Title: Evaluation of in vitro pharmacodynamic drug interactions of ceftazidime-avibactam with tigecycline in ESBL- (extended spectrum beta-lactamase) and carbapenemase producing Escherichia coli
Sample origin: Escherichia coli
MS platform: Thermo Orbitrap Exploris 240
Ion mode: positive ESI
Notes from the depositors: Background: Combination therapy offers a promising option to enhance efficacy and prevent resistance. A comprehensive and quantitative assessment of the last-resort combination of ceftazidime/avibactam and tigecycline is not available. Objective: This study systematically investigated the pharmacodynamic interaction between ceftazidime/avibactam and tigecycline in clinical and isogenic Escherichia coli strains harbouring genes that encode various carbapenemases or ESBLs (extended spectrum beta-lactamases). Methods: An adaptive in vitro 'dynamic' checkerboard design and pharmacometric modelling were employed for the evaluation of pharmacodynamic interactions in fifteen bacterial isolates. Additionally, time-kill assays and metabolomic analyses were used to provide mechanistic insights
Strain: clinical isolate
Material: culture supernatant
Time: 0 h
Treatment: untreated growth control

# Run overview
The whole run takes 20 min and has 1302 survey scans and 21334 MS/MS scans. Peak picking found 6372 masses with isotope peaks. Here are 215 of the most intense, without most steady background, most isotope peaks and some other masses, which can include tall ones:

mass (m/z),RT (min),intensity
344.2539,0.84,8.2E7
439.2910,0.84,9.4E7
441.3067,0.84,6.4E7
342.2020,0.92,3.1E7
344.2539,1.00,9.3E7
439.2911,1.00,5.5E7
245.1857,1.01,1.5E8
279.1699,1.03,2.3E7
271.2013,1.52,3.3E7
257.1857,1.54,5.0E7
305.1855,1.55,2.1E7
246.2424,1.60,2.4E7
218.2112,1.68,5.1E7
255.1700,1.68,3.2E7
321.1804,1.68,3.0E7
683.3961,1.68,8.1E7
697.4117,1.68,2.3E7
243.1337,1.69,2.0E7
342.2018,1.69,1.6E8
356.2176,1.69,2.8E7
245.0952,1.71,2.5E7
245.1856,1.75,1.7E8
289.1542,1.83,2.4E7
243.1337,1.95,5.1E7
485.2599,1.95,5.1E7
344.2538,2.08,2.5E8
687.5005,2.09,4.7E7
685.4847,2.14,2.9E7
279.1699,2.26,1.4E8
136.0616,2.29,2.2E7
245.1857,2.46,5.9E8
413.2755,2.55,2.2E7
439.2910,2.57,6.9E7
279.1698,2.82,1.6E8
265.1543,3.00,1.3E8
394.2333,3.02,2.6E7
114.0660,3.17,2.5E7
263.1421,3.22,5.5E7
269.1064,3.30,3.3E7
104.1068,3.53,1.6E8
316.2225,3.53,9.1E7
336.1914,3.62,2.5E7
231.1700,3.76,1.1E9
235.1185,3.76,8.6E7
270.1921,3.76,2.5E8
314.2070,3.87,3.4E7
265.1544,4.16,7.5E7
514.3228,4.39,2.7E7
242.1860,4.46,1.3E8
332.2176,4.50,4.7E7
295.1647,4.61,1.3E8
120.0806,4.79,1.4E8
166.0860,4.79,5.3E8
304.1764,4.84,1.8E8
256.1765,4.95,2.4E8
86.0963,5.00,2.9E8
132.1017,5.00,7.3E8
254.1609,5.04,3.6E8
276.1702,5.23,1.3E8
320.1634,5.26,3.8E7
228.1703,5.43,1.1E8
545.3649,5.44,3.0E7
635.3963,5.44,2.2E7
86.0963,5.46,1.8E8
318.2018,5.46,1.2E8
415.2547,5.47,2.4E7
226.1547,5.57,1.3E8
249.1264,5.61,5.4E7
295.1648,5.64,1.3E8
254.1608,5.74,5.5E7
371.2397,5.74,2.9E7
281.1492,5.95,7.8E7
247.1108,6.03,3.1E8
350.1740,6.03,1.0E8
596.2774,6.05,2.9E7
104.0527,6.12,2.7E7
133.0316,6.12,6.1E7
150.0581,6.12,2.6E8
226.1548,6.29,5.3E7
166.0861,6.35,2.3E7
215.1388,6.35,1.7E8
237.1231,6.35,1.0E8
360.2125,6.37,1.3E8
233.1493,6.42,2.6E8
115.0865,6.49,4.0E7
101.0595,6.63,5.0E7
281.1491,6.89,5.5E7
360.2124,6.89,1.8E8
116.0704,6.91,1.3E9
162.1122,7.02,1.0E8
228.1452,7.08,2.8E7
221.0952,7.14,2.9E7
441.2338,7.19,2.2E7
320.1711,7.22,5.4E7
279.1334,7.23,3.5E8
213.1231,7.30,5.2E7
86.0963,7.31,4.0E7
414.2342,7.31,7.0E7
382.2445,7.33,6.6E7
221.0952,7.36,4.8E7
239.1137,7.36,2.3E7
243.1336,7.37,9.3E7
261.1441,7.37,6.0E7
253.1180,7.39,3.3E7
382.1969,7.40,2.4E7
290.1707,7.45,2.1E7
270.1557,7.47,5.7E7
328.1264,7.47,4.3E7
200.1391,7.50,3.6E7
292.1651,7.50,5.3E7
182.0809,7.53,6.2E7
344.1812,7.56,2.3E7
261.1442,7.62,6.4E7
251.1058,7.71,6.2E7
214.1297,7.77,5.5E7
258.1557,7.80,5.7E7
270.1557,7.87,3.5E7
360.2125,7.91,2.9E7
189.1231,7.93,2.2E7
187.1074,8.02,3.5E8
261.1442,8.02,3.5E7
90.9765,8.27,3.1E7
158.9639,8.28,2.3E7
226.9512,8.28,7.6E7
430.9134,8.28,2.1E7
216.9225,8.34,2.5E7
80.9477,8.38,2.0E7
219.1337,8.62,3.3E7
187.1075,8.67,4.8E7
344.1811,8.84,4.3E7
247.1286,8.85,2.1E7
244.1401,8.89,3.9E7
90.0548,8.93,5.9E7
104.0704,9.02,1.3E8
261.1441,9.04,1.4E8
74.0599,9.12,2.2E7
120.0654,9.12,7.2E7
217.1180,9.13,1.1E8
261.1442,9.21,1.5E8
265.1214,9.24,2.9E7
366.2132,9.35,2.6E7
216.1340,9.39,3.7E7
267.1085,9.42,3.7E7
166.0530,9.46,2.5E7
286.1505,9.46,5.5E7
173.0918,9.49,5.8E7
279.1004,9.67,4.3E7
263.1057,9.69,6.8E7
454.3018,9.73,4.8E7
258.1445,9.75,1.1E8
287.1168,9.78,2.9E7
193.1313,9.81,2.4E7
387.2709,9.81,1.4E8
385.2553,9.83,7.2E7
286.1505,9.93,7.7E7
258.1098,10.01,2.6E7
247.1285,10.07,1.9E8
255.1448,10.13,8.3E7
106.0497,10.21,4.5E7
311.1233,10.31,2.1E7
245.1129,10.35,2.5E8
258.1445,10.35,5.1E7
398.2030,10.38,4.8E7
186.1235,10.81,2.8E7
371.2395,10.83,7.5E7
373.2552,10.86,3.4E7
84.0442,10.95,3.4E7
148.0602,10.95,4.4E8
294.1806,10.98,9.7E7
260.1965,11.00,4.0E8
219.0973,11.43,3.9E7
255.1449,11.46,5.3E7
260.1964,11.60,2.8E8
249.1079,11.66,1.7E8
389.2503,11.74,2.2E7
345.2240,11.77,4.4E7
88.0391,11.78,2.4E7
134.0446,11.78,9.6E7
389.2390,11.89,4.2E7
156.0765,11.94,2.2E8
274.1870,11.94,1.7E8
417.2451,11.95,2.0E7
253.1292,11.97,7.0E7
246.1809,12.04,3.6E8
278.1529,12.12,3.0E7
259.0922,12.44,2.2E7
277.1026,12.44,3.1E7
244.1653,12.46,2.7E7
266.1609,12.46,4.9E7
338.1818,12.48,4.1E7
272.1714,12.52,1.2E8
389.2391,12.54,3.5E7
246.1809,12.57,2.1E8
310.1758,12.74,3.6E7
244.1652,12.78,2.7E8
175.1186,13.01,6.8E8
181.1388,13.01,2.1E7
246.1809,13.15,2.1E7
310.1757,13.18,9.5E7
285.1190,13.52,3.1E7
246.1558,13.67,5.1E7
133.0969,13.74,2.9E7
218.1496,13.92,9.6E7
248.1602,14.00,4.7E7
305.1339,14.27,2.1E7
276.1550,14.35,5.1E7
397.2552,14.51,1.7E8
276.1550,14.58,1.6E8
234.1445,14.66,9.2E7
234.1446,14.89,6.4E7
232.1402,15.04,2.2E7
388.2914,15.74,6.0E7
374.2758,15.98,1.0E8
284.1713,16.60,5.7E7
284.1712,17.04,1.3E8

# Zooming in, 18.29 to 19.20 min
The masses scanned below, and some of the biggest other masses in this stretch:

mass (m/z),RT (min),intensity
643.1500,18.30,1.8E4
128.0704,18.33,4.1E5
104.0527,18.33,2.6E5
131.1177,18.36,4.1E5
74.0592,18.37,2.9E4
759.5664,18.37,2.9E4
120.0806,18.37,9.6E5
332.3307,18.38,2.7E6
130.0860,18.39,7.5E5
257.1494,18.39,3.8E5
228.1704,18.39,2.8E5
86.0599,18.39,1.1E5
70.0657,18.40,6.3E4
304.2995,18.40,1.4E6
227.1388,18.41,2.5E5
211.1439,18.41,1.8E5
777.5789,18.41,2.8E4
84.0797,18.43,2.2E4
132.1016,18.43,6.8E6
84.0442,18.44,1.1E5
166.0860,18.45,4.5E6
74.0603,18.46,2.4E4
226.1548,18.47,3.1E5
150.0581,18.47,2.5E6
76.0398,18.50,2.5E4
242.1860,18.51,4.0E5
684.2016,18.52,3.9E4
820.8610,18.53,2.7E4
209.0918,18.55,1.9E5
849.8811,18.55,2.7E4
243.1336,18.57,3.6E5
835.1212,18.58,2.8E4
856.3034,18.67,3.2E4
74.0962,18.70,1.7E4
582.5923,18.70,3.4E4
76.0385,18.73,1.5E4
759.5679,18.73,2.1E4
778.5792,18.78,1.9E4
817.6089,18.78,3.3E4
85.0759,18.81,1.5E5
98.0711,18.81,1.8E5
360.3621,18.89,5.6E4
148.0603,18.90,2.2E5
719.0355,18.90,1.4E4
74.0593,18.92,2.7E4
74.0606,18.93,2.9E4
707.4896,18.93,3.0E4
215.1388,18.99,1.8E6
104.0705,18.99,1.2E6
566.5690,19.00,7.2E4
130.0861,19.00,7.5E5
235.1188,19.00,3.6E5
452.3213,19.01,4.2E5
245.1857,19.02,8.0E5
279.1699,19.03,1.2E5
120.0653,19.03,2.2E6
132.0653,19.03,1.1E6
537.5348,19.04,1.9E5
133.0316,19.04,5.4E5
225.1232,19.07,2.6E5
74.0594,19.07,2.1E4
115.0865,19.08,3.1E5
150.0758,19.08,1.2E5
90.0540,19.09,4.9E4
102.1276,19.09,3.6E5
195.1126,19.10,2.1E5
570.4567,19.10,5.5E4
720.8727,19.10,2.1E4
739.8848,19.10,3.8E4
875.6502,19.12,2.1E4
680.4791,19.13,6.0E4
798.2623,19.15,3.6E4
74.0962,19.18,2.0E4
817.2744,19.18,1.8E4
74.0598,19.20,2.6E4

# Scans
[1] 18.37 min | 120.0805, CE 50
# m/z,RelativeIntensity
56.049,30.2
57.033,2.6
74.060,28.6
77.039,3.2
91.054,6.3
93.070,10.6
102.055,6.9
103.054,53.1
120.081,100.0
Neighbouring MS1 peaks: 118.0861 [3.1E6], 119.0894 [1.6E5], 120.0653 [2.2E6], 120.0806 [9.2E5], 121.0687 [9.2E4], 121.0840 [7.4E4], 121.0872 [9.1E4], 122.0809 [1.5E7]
Composition C8H10N+; not identified further. Possibly formed in the source.
Fragment ions: m/z 56.049 C3H6N+ (C5H4 lost); m/z 77.039 C6H5+ (C2H5N lost); m/z 91.054 C7H7+ (CH3N lost); m/z 93.070 C7H9+ (HCN lost); m/z 103.054 C8H7+ (NH3 lost); m/z 120.081 C8H10N+ precursor

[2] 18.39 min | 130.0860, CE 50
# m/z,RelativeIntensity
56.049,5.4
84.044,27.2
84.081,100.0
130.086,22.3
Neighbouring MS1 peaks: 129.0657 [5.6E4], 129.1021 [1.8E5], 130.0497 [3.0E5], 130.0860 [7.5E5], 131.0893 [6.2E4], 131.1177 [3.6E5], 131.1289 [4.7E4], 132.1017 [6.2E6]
Composition C6H12NO2+; not identified further. Class: Carboxylic acids and derivatives.
Fragment ions: m/z 56.049 C3H6N+ (C3H6O2 lost); m/z 84.044 C4H6NO+ (C2H6O lost); m/z 84.081 C5H10N+ (CH2O2 lost); m/z 130.086 C6H12NO2+ precursor

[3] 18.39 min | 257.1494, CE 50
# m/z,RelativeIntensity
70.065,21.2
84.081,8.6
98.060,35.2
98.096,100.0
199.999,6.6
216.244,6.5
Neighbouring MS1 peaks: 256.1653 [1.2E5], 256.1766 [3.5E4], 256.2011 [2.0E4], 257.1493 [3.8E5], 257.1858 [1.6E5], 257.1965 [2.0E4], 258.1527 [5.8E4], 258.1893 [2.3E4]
Ion C12H21N2O4+, likely [M+H]+ of C12H20N2O4; structure open. Class: Carboxylic acids and derivatives.
Chance of each structure for C12H20N2O4 [M+H]+: 10% CCC(C)C(NC(=O)CN1CCCC1=O)C(=O)O; 6% CC(C)CC(NC(=O)C1CCCN1C=O)C(=O)O (in silico); 5% CCC(C)C(NC(=O)C1CCCN1C=O)C(=O)O (in silico); 3% CC(C)CC(NC(=O)CN1CCCC1=O)C(=O)O; 76% none of these
Fragment ions: m/z 70.065 C4H8N+; m/z 84.081 C5H10N+; m/z 98.060 C5H8NO+; m/z 98.096 C6H12N+

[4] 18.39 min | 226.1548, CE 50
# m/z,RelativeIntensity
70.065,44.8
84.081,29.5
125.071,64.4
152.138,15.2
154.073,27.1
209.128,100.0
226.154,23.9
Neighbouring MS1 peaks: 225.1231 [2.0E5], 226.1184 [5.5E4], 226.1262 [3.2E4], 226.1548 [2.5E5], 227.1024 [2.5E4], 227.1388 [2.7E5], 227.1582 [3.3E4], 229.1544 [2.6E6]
Ion C11H20N3O2+, likely [M+H]+ of C11H19N3O2; structure open. Class: Carboxylic acids and derivatives.
Fragment ions: m/z 70.065 C4H8N+; m/z 84.081 C5H10N+; m/z 125.071 C6H9N2O+; m/z 154.073 C7H10N2O2+•; m/z 209.128 C11H17N2O2+ (NH3 lost); m/z 226.154 C11H20N3O2+ precursor

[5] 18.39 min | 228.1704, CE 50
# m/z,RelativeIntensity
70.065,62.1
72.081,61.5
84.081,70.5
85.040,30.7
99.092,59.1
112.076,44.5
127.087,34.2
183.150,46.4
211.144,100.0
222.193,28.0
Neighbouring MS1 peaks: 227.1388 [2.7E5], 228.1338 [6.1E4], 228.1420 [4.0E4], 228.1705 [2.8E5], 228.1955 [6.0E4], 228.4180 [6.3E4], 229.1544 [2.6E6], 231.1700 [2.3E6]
Composition C11H22N3O2+; not identified further.
Fragment ions: m/z 70.065 C4H8N+; m/z 72.081 C4H10N+; m/z 84.081 C5H10N+; m/z 85.040 C3H5N2O+; m/z 99.092 C5H11N2+; m/z 112.076 C6H10NO+; m/z 127.087 C6H11N2O+; m/z 183.150 C10H19N2O+ (CH3NO lost); m/z 211.144 C11H19N2O2+ (NH3 lost)

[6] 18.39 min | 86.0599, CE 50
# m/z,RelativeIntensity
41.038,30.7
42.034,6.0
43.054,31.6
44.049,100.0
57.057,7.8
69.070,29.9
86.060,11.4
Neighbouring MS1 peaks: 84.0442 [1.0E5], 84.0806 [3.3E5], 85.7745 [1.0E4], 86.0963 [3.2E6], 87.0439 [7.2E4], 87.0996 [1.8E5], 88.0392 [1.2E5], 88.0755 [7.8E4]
Ion C4H8NO+, likely [M+H]+ of C4H7NO; structure open.
Chance of each structure for C4H7NO [M+H]+: 10% pyrrolidin-3-one, O=C1CCNC1; 3% 2-methylazetidin-3-one, CC1NCC1=O; 87% none of these
Fragment ions: m/z 41.038 C3H5+ (CH3NO lost); m/z 42.034 C2H4N+ (C2H4O lost); m/z 43.054 C3H7+ (HNCO lost); m/z 44.049 C2H6N+ (C2H2O lost); m/z 86.060 C4H8NO+ precursor

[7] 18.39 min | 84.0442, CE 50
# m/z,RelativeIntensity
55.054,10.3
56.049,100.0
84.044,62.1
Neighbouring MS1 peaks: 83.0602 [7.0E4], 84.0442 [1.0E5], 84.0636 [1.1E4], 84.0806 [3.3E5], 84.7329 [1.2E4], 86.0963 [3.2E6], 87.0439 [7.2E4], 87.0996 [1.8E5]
Composition C4H6NO+; not identified further. Possibly formed in the source.
Fragment ions: m/z 56.049 C3H6N+ (CO lost); m/z 84.044 C4H6NO+ precursor

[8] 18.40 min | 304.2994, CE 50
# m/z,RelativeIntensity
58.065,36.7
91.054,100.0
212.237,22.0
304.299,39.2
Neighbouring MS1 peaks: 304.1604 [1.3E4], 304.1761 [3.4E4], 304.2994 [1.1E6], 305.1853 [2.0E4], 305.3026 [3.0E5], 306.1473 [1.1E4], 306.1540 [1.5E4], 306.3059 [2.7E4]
Benzododecinium, CCCCCCCCCCCC[N+](C)(C)Cc1ccccc1 or a close isomer (C21H38N, [M]+). Class: Benzene and substituted derivatives.
Fragment ions: m/z 58.065 C3H8N+; m/z 91.054 C7H7+; m/z 212.237 C14H30N+ (C7H8 lost); m/z 304.299 C21H38N+ precursor

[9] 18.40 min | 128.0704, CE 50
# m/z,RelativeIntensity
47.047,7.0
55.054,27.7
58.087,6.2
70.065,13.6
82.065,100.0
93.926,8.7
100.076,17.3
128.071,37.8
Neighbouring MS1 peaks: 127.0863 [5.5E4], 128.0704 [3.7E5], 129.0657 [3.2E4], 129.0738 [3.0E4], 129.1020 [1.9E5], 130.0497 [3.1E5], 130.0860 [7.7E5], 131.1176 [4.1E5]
Composition C6H10NO2+; not identified further.
Fragment ions: m/z 55.054 C4H7+ (C2H3NO2 lost); m/z 70.065 C4H8N+ (C2H2O2 lost); m/z 82.065 C5H8N+ (CH2O2 lost); m/z 100.076 C5H10NO+ (CO lost); m/z 128.071 C6H10NO2+ precursor

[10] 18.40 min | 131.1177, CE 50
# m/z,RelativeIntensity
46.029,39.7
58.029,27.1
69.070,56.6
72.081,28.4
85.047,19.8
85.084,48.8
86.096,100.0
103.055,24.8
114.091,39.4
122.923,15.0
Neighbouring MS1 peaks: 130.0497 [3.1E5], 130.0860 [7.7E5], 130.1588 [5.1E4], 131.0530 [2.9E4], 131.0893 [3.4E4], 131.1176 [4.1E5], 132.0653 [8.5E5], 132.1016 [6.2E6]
Ion C6H15N2O+, likely [M+H]+ of C6H14N2O; structure open. Class: Carboxylic acids and derivatives.
Chance of each structure for C6H14N2O [M+H]+: 45% N-(5-aminopentyl)formamide, NCCCCCNC=O; 55% none of these
Fragment ions: m/z 46.029 CH4NO+ (C5H11N lost); m/z 58.029 C2H4NO+ (C4H11N lost); m/z 69.070 C5H9+ (CH6N2O lost); m/z 72.081 C4H10N+ (C2H5NO lost); m/z 86.096 C5H12N+ (CH3NO lost); m/z 114.091 C6H12NO+ (NH3 lost)

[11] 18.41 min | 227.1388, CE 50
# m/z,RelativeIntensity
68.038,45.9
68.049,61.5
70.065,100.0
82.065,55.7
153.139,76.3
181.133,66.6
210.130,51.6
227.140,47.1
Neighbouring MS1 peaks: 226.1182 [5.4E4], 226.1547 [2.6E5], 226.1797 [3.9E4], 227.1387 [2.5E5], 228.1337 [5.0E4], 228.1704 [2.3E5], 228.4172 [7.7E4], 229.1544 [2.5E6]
Ion C11H19N2O3+, likely [M+H]+ of C11H18N2O3; structure open. Class: Carboxylic acids and derivatives.
Fragment ions: m/z 68.049 C4H6N+; m/z 70.065 C4H8N+; m/z 82.065 C5H8N+; m/z 153.139 C9H17N2+ (C2H2O3 lost); m/z 181.133 C10H17N2O+ (CH2O2 lost); m/z 227.140 C11H19N2O3+ precursor

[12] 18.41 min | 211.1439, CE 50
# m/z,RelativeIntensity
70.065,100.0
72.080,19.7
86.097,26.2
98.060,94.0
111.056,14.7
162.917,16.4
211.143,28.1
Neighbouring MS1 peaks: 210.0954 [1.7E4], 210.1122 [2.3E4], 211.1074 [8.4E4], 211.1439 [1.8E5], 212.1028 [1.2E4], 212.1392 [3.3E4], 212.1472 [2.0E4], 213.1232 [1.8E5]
Composition C11H19N2O2+; not identified further. Class: Carboxylic acids and derivatives.
Fragment ions: m/z 70.065 C4H8N+; m/z 72.080 C4H10N+; m/z 86.097 C5H12N+; m/z 98.060 C5H8NO+; m/z 111.056 C5H7N2O+; m/z 211.143 C11H19N2O2+ precursor

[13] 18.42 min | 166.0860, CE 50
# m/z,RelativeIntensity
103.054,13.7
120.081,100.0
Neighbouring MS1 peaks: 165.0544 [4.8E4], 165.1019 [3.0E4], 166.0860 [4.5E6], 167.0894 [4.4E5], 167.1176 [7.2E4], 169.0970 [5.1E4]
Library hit: Phenylalanine; C9H11NO2; [M+H]+; OC(=O)C(N)Cc1ccccc1. Belongs to Carboxylic acids and derivatives.
Fragment ions: m/z 103.054 C8H7+ (CH5NO2 lost); m/z 120.081 C8H10N+ (CH2O2 lost)

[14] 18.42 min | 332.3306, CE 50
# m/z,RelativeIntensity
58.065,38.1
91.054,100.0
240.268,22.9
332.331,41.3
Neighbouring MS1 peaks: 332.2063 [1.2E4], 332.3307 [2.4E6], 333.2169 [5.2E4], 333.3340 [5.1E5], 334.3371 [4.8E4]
Benzyl-dimethyl-tetradecylammonium, CCCCCCCCCCCCCC[N+](C)(C)Cc1ccccc1 or a close isomer (C23H42N, [M]+). Class: Benzene and substituted derivatives.
Fragment ions: m/z 58.065 C3H8N+; m/z 91.054 C7H7+; m/z 240.268 C16H34N+ (C7H8 lost); m/z 332.331 C23H42N+ precursor

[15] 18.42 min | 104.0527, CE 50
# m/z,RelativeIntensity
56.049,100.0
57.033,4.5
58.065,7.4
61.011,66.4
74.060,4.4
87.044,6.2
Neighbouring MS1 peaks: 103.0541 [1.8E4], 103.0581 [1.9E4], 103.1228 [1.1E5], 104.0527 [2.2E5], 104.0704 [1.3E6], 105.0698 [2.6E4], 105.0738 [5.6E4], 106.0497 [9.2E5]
Composition C4H10NS+; not identified further. Possibly formed in the source.
Fragment ions: m/z 56.049 C3H6N+ (CH4S lost); m/z 58.065 C3H8N+ (CH2S lost); m/z 61.011 C2H5S+ (C2H5N lost)

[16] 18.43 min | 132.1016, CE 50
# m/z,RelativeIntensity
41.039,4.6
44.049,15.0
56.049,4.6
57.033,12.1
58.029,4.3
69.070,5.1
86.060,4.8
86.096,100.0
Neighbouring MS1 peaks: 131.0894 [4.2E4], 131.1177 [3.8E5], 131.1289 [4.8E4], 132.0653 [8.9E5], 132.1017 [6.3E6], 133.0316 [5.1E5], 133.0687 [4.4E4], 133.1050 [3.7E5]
Level 3: C6H13NO2 | [M+H]+ | Leucine or isomer | CC(C)CC(N)C(=O)O Ambiguous: Norleucine (CCCCC(N)C(=O)O) fits too. Compound class: Organic acids and derivatives > Carboxylic acids and derivatives.
Fragment ions: m/z 41.039 C3H5+ (C3H9NO2 lost); m/z 44.049 C2H6N+ (C4H8O2 lost); m/z 69.070 C5H9+ (CH5NO2 lost); m/z 86.096 C5H12N+ (CH2O2 lost)

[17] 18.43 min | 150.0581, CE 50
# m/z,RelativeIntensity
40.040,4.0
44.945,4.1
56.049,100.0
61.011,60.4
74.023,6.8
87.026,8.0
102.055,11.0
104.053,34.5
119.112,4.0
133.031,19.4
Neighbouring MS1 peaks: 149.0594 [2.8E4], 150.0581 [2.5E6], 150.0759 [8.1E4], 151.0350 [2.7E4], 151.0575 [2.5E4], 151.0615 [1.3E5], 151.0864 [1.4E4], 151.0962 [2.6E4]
Putatively Methionine (C5H11NO2S, [M+H]+): CSCCC(N)C(=O)O. Belongs to Organic acids and derivatives / Carboxylic acids and derivatives.
Fragment ions: m/z 56.049 C3H6N+ (C2H6O2S lost); m/z 61.011 C2H5S+ (C3H7NO2 lost); m/z 74.023 C2H4NO2+ (C3H8S lost); m/z 87.026 C4H7S+ (CH5NO2 lost); m/z 102.055 C4H8NO2+ (CH4S lost); m/z 104.053 C4H10NS+ (CH2O2 lost); m/z 133.031 C5H9O2S+ (NH3 lost)

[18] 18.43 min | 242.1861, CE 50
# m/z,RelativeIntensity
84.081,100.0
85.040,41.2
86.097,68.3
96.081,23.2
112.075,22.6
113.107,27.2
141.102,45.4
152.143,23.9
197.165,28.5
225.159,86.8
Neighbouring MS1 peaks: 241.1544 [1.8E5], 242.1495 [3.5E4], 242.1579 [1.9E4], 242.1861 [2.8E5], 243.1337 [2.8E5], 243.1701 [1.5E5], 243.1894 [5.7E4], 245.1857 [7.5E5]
Ion C12H24N3O2+, likely [M+H]+ of C12H23N3O2; structure open.
Chance of each structure for C12H23N3O2 [M+H]+: 34% 3-(4-aminobutyl)-6-(2-methylpropyl)piperazine-2,5-dione, CC(C)CC1NC(=O)C(CCCCN)NC1=O; 12% 3-(4-aminobutyl)-6-[(2S)-butan-2-yl]piperazine-2,5-dione, CCC(C)C1NC(=O)C(CCCCN)NC1=O (in silico); 54% none of these
Fragment ions: m/z 84.081 C5H10N+; m/z 85.040 C3H5N2O+; m/z 86.097 C5H12N+; m/z 96.081 C6H10N+; m/z 112.075 C6H10NO+; m/z 113.107 C6H13N2+; m/z 141.102 C7H13N2O+; m/z 152.143 C10H18N+ (C2H6N2O2 lost); m/z 197.165 C11H21N2O+ (CH3NO lost); m/z 225.159 C12H21N2O2+ (NH3 lost)

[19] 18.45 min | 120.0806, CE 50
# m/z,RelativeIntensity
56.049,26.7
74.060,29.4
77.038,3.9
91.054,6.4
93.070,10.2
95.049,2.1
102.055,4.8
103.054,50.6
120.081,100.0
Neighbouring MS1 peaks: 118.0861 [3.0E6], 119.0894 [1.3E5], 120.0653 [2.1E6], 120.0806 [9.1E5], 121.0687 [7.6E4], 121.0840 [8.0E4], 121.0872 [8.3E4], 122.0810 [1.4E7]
Composition C8H10N+; not identified further. Possibly formed in the source.
Fragment ions: m/z 56.049 C3H6N+ (C5H4 lost); m/z 77.038 C6H5+ (C2H5N lost); m/z 91.054 C7H7+ (CH3N lost); m/z 93.070 C7H9+ (HCN lost); m/z 103.054 C8H7+ (NH3 lost); m/z 120.081 C8H10N+ precursor

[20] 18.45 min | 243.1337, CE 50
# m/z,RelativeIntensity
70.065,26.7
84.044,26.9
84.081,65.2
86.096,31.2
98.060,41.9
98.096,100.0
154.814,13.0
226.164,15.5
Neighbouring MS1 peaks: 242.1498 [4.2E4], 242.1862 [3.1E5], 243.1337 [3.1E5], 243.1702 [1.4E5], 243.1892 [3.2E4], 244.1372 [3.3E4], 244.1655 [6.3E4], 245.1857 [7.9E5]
Composition C11H19N2O4+; not identified further.
Fragment ions: m/z 70.065 C4H8N+; m/z 84.044 C4H6NO+; m/z 84.081 C5H10N+; m/z 86.096 C5H12N+; m/z 98.060 C5H8NO+; m/z 98.096 C6H12N+

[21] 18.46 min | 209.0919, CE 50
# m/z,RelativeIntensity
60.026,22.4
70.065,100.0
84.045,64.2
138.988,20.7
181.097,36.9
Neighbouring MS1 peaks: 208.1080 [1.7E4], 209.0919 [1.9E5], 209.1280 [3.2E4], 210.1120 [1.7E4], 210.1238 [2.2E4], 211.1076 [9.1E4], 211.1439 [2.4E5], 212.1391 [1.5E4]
Composition C10H13N2O3+; not identified further. Class: Carboxylic acids and derivatives.
Chance of each structure for C10H14N2O4 [M+H-H2O]+: 15% PyroGlu-Pro, O=C1CCC(C(=O)N2CCCC2C(=O)O)N1; 85% none of these
Fragment ions: m/z 70.065 C4H8N+; m/z 84.045 C4H6NO+; m/z 181.097 C9H13N2O2+ (CO lost)

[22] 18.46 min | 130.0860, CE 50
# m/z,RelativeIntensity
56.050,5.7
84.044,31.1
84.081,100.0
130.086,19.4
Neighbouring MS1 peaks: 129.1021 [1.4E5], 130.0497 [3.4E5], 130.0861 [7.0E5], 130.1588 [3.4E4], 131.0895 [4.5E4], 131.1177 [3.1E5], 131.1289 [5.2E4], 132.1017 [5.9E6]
Composition C6H12NO2+; not identified further. Class: Carboxylic acids and derivatives.
Fragment ions: m/z 56.050 C3H6N+ (C3H6O2 lost); m/z 84.044 C4H6NO+ (C2H6O lost); m/z 84.081 C5H10N+ (CH2O2 lost); m/z 130.086 C6H12NO2+ precursor

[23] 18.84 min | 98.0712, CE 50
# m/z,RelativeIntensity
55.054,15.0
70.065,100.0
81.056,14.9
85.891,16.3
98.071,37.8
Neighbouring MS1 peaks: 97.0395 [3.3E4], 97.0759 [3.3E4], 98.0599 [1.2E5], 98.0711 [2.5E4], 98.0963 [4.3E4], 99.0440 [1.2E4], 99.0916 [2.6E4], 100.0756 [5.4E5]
Ion C4H8N3+, likely [M+H]+ of C4H7N3; structure open. The spectrum may be mixed.

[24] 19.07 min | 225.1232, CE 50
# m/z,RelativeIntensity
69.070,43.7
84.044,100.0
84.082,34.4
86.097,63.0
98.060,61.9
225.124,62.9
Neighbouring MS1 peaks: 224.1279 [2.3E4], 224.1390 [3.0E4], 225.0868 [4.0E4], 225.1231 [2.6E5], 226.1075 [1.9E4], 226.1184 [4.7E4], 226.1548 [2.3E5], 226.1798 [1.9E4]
Ion C11H17N2O3+, likely [M+H]+ of C11H16N2O3; structure open.
Fragment ions: m/z 69.070 C5H9+; m/z 84.044 C4H6NO+; m/z 86.097 C5H12N+; m/z 98.060 C5H8NO+; m/z 225.124 C11H17N2O3+ precursor

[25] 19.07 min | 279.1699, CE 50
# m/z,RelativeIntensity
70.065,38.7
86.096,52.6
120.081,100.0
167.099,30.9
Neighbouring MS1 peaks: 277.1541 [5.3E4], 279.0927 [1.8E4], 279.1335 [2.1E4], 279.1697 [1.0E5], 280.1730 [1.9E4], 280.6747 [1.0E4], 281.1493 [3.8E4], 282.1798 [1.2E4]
Ion C15H23N2O3+, likely [M+H]+ of C15H22N2O3; structure open. Class: Carboxylic acids and derivatives.
Chance of each structure for C15H22N2O3 [M+H]+: 27% H-Leu-Phe-OH, CC(C)CC(N)C(=O)NC(Cc1ccccc1)C(=O)O; 6% H-Ile-Phe, CCC(C)C(N)C(=O)NC(Cc1ccccc1)C(=O)O; 4% H-Phe-Leu-OH, CC(C)CC(NC(=O)C(N)Cc1ccccc1)C(=O)O; 63% none of these
Fragment ions: m/z 70.065 C4H8N+; m/z 86.096 C5H12N+; m/z 120.081 C8H10N+

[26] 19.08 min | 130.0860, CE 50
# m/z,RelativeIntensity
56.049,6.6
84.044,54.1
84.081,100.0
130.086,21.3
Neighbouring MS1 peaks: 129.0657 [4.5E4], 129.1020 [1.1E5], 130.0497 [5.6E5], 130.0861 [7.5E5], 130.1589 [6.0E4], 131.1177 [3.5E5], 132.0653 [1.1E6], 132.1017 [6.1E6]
[M+H]+ of C6H11NO2; best candidate, uncertain: Pipecolic acid, O=C(O)C1CCCCN1. Class: Carboxylic acids and derivatives.
Chance of each structure for C6H11NO2 [M+H]+: 70% Pipecolic acid, O=C(O)C1CCCCN1; 30% none of these
Fragment ions: m/z 56.049 C3H6N+ (C3H6O2 lost); m/z 84.044 C4H6NO+ (C2H6O lost); m/z 84.081 C5H10N+ (CH2O2 lost); m/z 130.086 C6H12NO2+ precursor

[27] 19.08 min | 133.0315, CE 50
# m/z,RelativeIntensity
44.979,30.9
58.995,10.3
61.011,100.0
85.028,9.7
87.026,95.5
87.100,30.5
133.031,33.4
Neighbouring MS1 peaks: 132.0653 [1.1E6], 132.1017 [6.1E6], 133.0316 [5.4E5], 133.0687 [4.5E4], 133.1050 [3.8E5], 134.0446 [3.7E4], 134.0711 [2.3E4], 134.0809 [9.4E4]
Ion C5H9O2S+, likely [M+H]+ of C5H8O2S; structure open. The spectrum may be mixed.
Chance of each structure for C5H8O2S [M+H]+: 19% 3-methylsulfanyloxolan-2-one, CSC1CCOC1=O; 81% none of these
Fragment ions: m/z 44.979 CHS+ (C4H8O2 lost); m/z 58.995 C2H3S+ (C3H6O2 lost); m/z 61.011 C2H5S+ (C3H4O2 lost); m/z 85.028 C4H5O2+ (CH4S lost); m/z 87.026 C4H7S+ (CH2O2 lost); m/z 133.031 C5H9O2S+ precursor

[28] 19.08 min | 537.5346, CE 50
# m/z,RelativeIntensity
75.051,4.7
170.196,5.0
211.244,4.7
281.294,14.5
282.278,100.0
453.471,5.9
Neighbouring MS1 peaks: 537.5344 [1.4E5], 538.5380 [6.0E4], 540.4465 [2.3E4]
Tentatively N-[2-(hexadecanoylamino)ethyl]hexadecanamide, CCCCCCCCCCCCCCCC(=O)NCCNC(=O)CCCCCCCCCCCCCCC or a related isomer (C34H68N2O2, [M+H]+). Class: Fatty Acyls.
Fragment ions: m/z 281.294 C18H37N2+; m/z 282.278 C18H36NO+

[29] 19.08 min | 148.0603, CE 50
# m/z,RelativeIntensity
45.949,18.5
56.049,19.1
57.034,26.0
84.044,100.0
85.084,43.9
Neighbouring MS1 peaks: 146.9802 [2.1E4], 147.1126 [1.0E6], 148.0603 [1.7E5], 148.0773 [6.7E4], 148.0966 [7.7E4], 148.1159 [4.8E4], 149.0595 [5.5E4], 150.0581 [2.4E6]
Ion C5H10NO4+, likely [M+H]+ of C5H9NO4; structure open. The spectrum may be mixed.
Chance of each structure for C5H9NO4 [M+H]+: 43% glutamic acid, NC(CCC(=O)O)C(=O)O; 7% 2-amino-3-(3-hydroxyoxiran-2-yl)propanoic acid, NC(CC1OC1O)C(=O)O; 5% 4-Hydroxyglutamate semialdehyde, NC(CC(O)C=O)C(=O)O; 3% 2-Oxo-4-hydroxy-5-aminovalerate, NCC(O)CC(=O)C(=O)O; 42% none of these
Fragment ions: m/z 56.049 C3H6N+ (C2H4O4 lost); m/z 57.034 C3H5O+ (C2H5NO3 lost); m/z 84.044 C4H6NO+ (CH2O2 + H2O lost)

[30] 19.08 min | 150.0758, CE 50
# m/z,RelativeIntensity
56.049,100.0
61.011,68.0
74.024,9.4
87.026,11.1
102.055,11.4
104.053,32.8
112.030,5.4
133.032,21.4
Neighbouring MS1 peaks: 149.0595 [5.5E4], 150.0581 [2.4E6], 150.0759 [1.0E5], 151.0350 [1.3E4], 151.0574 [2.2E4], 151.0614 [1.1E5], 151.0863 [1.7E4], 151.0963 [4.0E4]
Ion C5H12NO4+, likely [M+H]+ of C5H11NO4; structure open. Some main peaks are unassigned, so the spectrum may be mixed. The spectrum may be mixed.

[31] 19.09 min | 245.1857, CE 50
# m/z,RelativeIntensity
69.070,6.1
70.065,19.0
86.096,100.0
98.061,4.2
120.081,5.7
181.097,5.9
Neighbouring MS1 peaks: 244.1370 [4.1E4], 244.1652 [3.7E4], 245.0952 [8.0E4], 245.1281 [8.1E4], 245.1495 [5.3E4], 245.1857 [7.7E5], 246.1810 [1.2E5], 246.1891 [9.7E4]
Tentatively H-Leu-Ile-OH, CCC(C)C(NC(=O)C(N)CC(C)C)C(=O)O or a related isomer (C12H24N2O3, [M+H]+). Class: Carboxylic acids and derivatives.
Fragment ions: m/z 69.070 C5H9+; m/z 70.065 C4H8N+; m/z 86.096 C5H12N+; m/z 98.061 C5H8NO+; m/z 120.081 C8H10N+

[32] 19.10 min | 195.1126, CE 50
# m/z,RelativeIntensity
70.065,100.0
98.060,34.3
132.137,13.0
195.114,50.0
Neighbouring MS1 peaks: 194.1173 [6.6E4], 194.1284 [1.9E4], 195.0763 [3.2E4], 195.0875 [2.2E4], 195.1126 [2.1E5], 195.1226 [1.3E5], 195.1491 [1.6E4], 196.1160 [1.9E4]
Ion C10H15N2O2+, likely [M+H]+ of C10H14N2O2; structure open.
Chance of each structure for C10H14N2O2 [M+H]+: 37% O=C1C2CCCN2C(=O)C2CCCN12; 63% none of these
Fragment ions: m/z 70.065 C4H8N+; m/z 98.060 C5H8NO+ (C5H7NO lost); m/z 195.114 C10H15N2O2+ precursor

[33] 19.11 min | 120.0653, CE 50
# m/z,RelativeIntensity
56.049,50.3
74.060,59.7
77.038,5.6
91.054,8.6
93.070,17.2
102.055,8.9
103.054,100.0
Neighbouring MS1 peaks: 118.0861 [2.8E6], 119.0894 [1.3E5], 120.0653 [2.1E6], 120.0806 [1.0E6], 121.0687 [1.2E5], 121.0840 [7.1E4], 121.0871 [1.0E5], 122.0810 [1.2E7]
Composition C4H10NO3+; not identified further.

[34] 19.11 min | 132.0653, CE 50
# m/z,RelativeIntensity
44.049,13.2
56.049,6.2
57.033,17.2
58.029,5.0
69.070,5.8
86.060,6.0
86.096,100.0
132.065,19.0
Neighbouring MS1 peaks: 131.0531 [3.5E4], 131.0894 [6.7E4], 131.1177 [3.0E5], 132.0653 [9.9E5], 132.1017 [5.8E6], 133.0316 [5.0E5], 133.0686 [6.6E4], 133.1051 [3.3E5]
Composition C5H10NO3+; not identified further. Some main peaks are unassigned, so the spectrum may be mixed. The spectrum may be mixed.

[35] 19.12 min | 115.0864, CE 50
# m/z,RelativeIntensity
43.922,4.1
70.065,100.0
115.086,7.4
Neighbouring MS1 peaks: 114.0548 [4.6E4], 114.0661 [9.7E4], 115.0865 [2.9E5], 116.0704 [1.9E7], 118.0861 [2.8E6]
Mass differences fit CH3NO to 70.065. By mass alone: 70.065 C4H8N+. Commonly read as 70.065 (proline immonium), though other structures fit.

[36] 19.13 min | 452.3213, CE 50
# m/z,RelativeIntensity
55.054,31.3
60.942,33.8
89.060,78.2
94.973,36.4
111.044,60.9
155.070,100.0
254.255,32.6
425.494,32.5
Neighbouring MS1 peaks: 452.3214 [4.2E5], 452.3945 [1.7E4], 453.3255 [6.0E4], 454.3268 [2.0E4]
[M+NH4]+ of C22H42O8; best candidate, uncertain: Bis[2-(2-butoxyethoxy)ethyl] hexandioate, CCCCOCCOCCOC(=O)CCCCC(=O)OCCOCCOCCCC.
Chance of each structure for C22H42O8 [M+NH4]+: 68% Bis[2-(2-butoxyethoxy)ethyl] hexandioate, CCCCOCCOCCOC(=O)CCCCC(=O)OCCOCCOCCCC; 7% CCCCCCCCCCCC(=O)OCC(O)C1OCC(OCCO)C1OCCO; 25% none of these
Fragment ions: m/z 55.054 C4H7+; m/z 89.060 C4H9O2+; m/z 111.044 C6H7O2+; m/z 155.070 C8H11O3+

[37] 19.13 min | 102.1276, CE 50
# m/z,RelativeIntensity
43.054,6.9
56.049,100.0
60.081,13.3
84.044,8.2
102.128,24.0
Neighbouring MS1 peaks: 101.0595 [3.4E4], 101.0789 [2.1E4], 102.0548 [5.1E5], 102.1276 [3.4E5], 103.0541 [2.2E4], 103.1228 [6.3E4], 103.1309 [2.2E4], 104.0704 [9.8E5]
Ion C6H16N+, likely [M+H]+ of C6H15N; structure open. The spectrum may be mixed.

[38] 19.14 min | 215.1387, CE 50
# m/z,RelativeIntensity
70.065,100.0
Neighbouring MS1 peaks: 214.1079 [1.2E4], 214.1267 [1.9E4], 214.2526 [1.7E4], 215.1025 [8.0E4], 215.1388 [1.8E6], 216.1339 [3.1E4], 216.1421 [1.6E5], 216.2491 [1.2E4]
Likely H-Pro-Val-OH, CC(C)C(NC(=O)C1CCCN1)C(=O)O or a close isomer (C10H18N2O3, [M+H]+). Class: Carboxylic acids and derivatives.
Fragment ions: m/z 70.065 C4H8N+

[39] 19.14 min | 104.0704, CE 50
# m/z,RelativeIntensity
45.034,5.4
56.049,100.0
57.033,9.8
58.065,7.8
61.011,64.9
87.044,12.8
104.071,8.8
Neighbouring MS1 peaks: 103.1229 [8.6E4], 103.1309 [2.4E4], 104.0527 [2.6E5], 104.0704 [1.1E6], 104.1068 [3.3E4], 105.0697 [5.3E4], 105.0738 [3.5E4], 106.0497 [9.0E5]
Ion C4H10NO2+, likely [M+H]+ of C4H9NO2; structure open.
Chance of each structure for C4H9NO2 [M+H]+: 11% (3-aminooxetan-3-yl)methanol, NC1(CO)COC1; 89% none of these
Fragment ions: m/z 45.034 C2H5O+ (C2H5NO lost); m/z 56.049 C3H6N+ (CH4O2 lost); m/z 57.033 C3H5O+ (CH5NO lost); m/z 58.065 C3H8N+ (CH2O2 lost); m/z 87.044 C4H7O2+ (NH3 lost); m/z 104.071 C4H10NO2+ precursor

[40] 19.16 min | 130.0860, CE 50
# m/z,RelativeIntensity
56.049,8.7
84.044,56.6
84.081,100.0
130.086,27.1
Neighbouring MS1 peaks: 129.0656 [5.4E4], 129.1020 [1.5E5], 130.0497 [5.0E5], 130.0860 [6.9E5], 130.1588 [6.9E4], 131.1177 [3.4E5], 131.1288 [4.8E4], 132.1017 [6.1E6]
[M+H]+ of C6H11NO2; best candidate, uncertain: Pipecolic acid, O=C(O)C1CCCCN1. Class: Carboxylic acids and derivatives.
Chance of each structure for C6H11NO2 [M+H]+: 70% Pipecolic acid, O=C(O)C1CCCCN1; 30% none of these
Fragment ions: m/z 56.049 C3H6N+ (C3H6O2 lost); m/z 84.044 C4H6NO+ (C2H6O lost); m/z 84.081 C5H10N+ (CH2O2 lost); m/z 130.086 C6H12NO2+ precursor

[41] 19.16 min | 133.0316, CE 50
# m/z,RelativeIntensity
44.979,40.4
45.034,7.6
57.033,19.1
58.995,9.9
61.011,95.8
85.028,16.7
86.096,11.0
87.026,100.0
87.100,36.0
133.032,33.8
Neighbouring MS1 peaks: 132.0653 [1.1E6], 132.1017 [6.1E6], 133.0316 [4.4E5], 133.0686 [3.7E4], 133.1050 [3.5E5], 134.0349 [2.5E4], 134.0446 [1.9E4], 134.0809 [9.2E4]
Mass differences fit CH2O2 to 87.026. By mass alone: 85.028 C4H5O2+, 57.033 C3H5O+, 45.034 C2H5O+. The spectrum may be mixed.

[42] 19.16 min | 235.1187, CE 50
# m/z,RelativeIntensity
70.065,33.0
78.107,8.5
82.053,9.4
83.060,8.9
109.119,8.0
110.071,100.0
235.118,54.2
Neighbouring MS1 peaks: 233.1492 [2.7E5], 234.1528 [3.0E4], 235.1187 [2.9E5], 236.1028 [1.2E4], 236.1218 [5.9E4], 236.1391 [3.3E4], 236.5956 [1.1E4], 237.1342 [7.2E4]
[M+H]+ of C11H14N4O2, probably Cyclo(his-pro), O=C1C(Cc2cnc[nH]2)N=C(O)C2CCCN12. Class: Carboxylic acids and derivatives.
Chance of each structure for C11H14N4O2 [M+H]+: 84% Cyclo(his-pro), O=C1C(Cc2cnc[nH]2)N=C(O)C2CCCN12; 16% none of these
Fragment ions: m/z 70.065 C4H8N+ pyrrolinium (proline/pyrrolidine immonium); m/z 83.060 C4H7N2+ (piece *Cc1cnc[nH]1); m/z 110.071 C5H8N3+ histidine immonium; m/z 235.118 C11H15N4O2+ precursor

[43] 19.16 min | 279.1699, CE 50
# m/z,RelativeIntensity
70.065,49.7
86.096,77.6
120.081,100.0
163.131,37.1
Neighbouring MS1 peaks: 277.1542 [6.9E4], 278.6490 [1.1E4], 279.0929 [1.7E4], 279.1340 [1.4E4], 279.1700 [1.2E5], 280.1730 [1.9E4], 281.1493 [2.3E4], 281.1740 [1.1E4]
Ion C15H23N2O3+, likely [M+H]+ of C15H22N2O3; structure open. Class: Carboxylic acids and derivatives.
Chance of each structure for C15H22N2O3 [M+H]+: 29% H-Leu-Phe-OH, CC(C)CC(N)C(=O)NC(Cc1ccccc1)C(=O)O; 71% none of these
Fragment ions: m/z 70.065 C4H8N+; m/z 86.096 C5H12N+; m/z 120.081 C8H10N+

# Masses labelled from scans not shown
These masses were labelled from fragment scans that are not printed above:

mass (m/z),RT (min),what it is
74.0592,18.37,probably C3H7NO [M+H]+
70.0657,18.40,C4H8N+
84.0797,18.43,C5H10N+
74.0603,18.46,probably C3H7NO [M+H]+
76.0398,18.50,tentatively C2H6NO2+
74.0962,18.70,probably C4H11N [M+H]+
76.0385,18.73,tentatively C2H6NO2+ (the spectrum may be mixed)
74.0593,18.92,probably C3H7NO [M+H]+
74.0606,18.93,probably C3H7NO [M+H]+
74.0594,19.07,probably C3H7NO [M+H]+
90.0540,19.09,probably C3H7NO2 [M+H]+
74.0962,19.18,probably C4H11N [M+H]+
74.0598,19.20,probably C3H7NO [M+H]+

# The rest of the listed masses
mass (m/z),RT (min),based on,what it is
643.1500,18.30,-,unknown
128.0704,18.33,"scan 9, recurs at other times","C6H10NO2+ (perhaps background, or a peak's tail)"
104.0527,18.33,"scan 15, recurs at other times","C4H10NS+ (perhaps background, or a peak's tail)"
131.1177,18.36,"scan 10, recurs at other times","probably C6H14N2O [M+H]+ (perhaps background, or a peak's tail)"
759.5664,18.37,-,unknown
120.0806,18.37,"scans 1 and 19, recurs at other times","C8H10N+ (perhaps background, or a peak's tail)"
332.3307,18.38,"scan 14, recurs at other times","Benzyl-dimethyl-tetradecylammonium or an isomer, C23H42N [M]+, usually a lab contaminant (perhaps background, or a peak's tail)"
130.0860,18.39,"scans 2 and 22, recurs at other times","C6H12NO2+ (perhaps background, or a peak's tail)"
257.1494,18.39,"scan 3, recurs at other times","probably C12H20N2O4 [M+H]+ (perhaps background, or a peak's tail)"
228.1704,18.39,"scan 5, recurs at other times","C11H22N3O2+ (perhaps background, or a peak's tail)"
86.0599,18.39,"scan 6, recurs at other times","probably C4H7NO [M+H]+ (perhaps background, or a peak's tail)"
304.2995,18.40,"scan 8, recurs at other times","Benzododecinium or an isomer, C21H38N [M]+, usually a lab contaminant (perhaps background, or a peak's tail)"
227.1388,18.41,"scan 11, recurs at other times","probably C11H18N2O3 [M+H]+ (perhaps background, or a peak's tail)"
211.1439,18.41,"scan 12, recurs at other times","C11H19N2O2+ (perhaps background, or a peak's tail)"
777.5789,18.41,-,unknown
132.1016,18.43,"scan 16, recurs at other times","tentatively Leucine or an isomer, C6H13NO2 [M+H]+ (perhaps background, or a peak's tail)"
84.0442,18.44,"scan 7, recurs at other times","C4H6NO+ (perhaps background, or a peak's tail)"
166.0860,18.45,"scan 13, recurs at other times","putatively Phenylalanine, C9H11NO2 [M+H]+ (perhaps background, or a peak's tail)"
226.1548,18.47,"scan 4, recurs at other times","probably C11H19N3O2 [M+H]+ (perhaps background, or a peak's tail)"
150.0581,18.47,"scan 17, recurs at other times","putatively Methionine, C5H11NO2S [M+H]+ (perhaps background, or a peak's tail)"
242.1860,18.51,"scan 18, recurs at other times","probably C12H23N3O2 [M+H]+ (perhaps background, or a peak's tail)"
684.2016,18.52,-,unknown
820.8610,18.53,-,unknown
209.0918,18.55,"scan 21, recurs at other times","C10H13N2O3+ (perhaps background, or a peak's tail)"
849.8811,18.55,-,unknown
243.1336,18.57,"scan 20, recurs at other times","C11H19N2O4+ (perhaps background, or a peak's tail)"
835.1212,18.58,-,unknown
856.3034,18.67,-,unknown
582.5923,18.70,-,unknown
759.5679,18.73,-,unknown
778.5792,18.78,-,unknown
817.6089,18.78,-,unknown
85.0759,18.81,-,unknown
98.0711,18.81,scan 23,probably C4H7N3 [M+H]+ (the spectrum may be mixed)
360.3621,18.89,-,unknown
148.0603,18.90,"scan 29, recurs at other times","probably C5H9NO4 [M+H]+ (the spectrum may be mixed) (perhaps background, or a peak's tail)"
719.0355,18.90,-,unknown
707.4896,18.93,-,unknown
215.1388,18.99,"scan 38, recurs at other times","likely H-Pro-Val-OH or an isomer, C10H18N2O3 [M+H]+ (perhaps background, or a peak's tail)"
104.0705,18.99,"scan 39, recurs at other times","probably C4H9NO2 [M+H]+ (perhaps background, or a peak's tail)"
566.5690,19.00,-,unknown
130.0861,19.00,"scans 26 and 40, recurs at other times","tentatively Pipecolic acid, C6H11NO2 [M+H]+ (perhaps background, or a peak's tail)"
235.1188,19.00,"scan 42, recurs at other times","likely Cyclo(his-pro), C11H14N4O2 [M+H]+ (perhaps background, or a peak's tail)"
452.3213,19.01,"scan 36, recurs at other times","tentatively Bis[2-(2-butoxyethoxy)ethyl] hexandioate, C22H42O8 [M+NH4]+, usually a lab contaminant (perhaps background, or a peak's tail)"
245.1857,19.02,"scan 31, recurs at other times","tentatively H-Leu-Ile-OH or an isomer, C12H24N2O3 [M+H]+ (perhaps background, or a peak's tail)"
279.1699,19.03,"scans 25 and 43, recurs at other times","probably C15H22N2O3 [M+H]+ (perhaps background, or a peak's tail)"
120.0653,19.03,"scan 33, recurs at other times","probably C4H10NO3+ (perhaps background, or a peak's tail)"
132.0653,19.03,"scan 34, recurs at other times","probably C5H10NO3+ (the spectrum may be mixed) (perhaps background, or a peak's tail)"
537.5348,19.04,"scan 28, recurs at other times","tentatively N-[2-(hexadecanoylamino)ethyl]hexadecanamide or an isomer, C34H68N2O2 [M+H]+, usually a lab contaminant (perhaps background, or a peak's tail)"
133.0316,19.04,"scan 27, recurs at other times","probably C5H8O2S [M+H]+ (the spectrum may be mixed) (perhaps background, or a peak's tail)"
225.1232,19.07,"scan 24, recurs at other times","probably C11H16N2O3 [M+H]+ (perhaps background, or a peak's tail)"
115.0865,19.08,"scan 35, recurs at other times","unknown (perhaps background, or a peak's tail)"
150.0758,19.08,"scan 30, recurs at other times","probably C5H11NO4 [M+H]+ (the spectrum may be mixed) (perhaps background, or a peak's tail)"
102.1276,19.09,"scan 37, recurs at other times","probably C6H15N [M+H]+ (the spectrum may be mixed) (perhaps background, or a peak's tail)"
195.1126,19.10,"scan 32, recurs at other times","probably C10H14N2O2 [M+H]+ (perhaps background, or a peak's tail)"
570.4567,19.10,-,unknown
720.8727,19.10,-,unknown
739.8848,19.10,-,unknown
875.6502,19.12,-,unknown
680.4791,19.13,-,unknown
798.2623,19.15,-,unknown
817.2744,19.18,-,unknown